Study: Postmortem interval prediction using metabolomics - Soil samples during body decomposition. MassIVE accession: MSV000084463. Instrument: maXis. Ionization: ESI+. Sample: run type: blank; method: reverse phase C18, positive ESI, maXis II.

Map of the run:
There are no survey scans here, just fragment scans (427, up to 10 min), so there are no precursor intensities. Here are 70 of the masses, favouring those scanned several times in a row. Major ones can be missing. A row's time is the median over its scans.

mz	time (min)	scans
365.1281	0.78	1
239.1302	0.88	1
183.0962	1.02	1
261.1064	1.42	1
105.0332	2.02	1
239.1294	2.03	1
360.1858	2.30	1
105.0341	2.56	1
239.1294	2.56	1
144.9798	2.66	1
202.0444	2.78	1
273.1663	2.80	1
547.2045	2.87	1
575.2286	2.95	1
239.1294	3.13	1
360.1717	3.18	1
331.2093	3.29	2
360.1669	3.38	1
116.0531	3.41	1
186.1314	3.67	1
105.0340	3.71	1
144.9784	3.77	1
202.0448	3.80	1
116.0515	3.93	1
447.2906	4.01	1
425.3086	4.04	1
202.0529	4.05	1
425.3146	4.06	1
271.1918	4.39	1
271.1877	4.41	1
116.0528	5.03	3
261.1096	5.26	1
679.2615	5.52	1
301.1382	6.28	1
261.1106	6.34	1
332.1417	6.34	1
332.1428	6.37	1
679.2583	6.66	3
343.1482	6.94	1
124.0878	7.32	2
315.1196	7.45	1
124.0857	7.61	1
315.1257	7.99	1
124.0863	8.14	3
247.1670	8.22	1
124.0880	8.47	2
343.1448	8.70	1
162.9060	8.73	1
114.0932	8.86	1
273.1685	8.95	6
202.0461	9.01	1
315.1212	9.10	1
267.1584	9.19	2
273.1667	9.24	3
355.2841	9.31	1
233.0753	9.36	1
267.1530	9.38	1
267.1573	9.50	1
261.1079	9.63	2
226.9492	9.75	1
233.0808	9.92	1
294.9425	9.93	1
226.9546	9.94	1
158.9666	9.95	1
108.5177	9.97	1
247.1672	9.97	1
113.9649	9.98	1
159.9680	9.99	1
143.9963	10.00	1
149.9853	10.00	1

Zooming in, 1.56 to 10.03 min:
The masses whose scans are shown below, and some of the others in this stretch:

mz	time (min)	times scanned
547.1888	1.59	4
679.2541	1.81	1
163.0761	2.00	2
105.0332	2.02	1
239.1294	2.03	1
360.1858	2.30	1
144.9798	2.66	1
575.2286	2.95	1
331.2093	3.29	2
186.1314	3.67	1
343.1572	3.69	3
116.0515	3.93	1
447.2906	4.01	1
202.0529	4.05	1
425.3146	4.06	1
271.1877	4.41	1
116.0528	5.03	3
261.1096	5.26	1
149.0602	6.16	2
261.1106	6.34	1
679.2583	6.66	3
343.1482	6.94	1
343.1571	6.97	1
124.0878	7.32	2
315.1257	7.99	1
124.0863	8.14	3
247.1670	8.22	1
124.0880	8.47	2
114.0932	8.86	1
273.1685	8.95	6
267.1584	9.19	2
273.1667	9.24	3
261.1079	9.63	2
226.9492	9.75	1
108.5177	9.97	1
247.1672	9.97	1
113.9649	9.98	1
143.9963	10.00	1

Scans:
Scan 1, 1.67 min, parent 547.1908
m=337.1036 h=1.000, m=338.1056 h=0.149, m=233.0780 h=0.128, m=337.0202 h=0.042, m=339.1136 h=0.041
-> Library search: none. Tentative formulas, best first: C26H31N2O11+, score 0.10.

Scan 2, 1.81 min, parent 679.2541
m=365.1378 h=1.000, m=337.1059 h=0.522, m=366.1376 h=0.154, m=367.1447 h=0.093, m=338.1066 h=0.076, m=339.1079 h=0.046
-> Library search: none. Tentative formulas, best first: C26H48O18P+, score 0.09.

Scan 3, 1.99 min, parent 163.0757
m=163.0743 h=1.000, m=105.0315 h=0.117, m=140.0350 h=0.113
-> Ion formula C10H11O2+; adduct and structure open. A better scan would help confirm this.

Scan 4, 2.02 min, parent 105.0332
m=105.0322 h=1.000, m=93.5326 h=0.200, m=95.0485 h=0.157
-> Ion formula C7H5O+; adduct and structure open. May be an in-source fragment.

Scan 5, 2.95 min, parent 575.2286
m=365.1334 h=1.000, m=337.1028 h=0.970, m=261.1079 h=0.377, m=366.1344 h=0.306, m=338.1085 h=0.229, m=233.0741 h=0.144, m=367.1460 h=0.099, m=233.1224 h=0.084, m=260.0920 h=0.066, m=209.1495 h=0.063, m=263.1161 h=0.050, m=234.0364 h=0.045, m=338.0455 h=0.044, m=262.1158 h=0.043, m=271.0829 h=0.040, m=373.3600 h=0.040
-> Likely formula C31H36O9 ([M+Na]+, ion C31H36NaO9+). (p = 0.78).
Peak assignments: 209.1495: C11H22NaO2+ | 261.1079: C13H18NaO4+ | 271.0829: C12H15O7+ | 337.1028: C18H18NaO5+ | 365.1334: C20H22NaO5+

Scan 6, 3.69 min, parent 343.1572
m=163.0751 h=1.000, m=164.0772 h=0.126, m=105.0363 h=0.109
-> [M+H]+ of C20H22O5; best candidate, uncertain: Di(propylene glycol) dibenzoate, CC(COCC(C)OC(=O)c1ccccc1)OC(=O)c1ccccc1. A better scan would help confirm this. (p = 0.52).
Peak assignments: 163.0751: C10H11O2+
Ranked candidates for C20H22O5 [M+H]+: Di(propylene glycol) dibenzoate, CC(COCC(C)OC(=O)c1ccccc1)OC(=O)c1ccccc1 0.52 | 2-(2-benzoyloxypropoxy)propyl benzoate, CC(COC(=O)c1ccccc1)OCC(C)OC(=O)c1ccccc1 0.09 | 3-(3-benzoyloxypropoxy)propyl benzoate, O=C(OCCCOCCCOC(=O)c1ccccc1)c1ccccc1 0.08 | 2-(1-benzoyloxypropan-2-yloxy)propyl benzoate, CC(COC(=O)c1ccccc1)OC(C)COC(=O)c1ccccc1 0.07 | not listed 0.24

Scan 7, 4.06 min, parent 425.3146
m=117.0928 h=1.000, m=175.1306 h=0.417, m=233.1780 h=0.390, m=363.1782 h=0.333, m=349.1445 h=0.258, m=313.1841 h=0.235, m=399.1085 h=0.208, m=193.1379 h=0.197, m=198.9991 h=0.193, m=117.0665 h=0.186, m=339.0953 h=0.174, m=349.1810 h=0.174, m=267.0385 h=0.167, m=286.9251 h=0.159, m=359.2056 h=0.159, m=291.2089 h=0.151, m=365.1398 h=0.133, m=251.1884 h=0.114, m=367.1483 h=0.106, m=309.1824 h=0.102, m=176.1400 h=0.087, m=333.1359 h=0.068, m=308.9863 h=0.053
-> Tentative composition C21H45O8+. A better scan would help confirm this. Some main peaks are unassigned, so the spectrum may be mixed.

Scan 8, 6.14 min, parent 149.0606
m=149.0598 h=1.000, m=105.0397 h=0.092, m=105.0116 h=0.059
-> Ion formula C9H9O2+; adduct and structure open. May be an in-source fragment.

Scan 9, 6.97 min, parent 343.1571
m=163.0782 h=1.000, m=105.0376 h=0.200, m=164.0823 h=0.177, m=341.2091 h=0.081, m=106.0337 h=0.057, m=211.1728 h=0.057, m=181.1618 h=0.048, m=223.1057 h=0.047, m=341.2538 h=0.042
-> Ion formula C20H23O5+; adduct and structure open. A better scan would help confirm this. Some main peaks are unassigned, so the spectrum may be mixed.

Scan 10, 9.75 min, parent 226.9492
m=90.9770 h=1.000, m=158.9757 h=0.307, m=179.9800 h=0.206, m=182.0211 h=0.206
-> Reads as salt cluster ion. A better scan would help confirm this. (p = 0.95)

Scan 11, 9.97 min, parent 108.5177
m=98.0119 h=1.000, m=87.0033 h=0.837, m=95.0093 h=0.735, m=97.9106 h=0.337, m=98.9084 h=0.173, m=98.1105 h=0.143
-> Reads as inorganic or metal-containing ion. A better scan would help confirm this. (p = 0.77)

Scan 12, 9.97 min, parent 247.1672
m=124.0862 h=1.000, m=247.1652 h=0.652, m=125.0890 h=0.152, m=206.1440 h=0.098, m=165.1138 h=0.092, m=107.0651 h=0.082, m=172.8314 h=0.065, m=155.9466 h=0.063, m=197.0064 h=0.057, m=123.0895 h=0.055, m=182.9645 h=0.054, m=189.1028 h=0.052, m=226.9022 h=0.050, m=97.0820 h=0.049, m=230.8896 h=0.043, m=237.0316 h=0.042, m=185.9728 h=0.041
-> Tentative composition C12H19N6+. A better scan would help confirm this. (p = 0.85).
Peak assignments: 124.0862: C6H10N3+ | 165.1138: C8H13N4+ (loss of C4H6N2) | 247.1652: C12H19N6+ precursor

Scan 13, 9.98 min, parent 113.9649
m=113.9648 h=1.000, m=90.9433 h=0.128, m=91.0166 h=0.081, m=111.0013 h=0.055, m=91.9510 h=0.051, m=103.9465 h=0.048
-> Likely iron adduct ion: FeC2H4NO+. A better scan would help confirm this. (p = 0.95)

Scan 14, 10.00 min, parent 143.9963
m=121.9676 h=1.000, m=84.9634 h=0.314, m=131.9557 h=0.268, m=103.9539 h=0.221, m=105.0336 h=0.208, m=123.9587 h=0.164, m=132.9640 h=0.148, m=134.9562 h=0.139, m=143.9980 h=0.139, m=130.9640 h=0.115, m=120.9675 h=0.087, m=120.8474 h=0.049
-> Reads as inorganic or metal-containing ion. A better scan would help confirm this. (p = 0.63)

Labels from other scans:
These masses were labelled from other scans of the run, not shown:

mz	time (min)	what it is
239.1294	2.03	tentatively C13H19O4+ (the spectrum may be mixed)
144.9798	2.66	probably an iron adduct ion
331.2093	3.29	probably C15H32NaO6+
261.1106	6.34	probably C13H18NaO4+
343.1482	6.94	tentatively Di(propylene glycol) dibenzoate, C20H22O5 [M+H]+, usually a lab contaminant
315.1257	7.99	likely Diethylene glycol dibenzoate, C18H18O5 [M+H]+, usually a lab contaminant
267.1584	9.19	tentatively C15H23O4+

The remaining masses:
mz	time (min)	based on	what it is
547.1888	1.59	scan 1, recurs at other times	no label (perhaps background, or a peak's tail)
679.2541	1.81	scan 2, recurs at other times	no label (perhaps background, or a peak's tail)
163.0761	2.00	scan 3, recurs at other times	probably C10H11O2+ (perhaps background, or a peak's tail)
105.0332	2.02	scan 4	probably C7H5O+
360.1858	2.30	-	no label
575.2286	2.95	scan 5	probably C31H36O9 [M+Na]+
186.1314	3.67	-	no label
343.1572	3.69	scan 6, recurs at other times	tentatively Di(propylene glycol) dibenzoate, C20H22O5 [M+H]+, usually a lab contaminant (perhaps background, or a peak's tail)
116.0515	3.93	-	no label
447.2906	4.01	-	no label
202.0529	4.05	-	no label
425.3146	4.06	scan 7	tentatively C21H45O8+ (the spectrum may be mixed)
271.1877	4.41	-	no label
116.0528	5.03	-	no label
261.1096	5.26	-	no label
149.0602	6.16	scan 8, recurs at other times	probably C9H9O2+ (perhaps background, or a peak's tail)
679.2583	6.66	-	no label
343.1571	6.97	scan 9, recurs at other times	probably C20H23O5+ (the spectrum may be mixed) (perhaps background, or a peak's tail)
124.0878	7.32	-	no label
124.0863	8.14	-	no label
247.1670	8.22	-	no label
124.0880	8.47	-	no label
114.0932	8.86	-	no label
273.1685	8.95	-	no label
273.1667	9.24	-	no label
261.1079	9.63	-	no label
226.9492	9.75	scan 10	probably a salt cluster ion
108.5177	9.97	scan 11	probably an inorganic or metal-containing ion
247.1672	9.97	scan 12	tentatively C12H19N6+
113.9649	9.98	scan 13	probably an iron adduct ion
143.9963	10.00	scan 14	probably an inorganic or metal-containing ion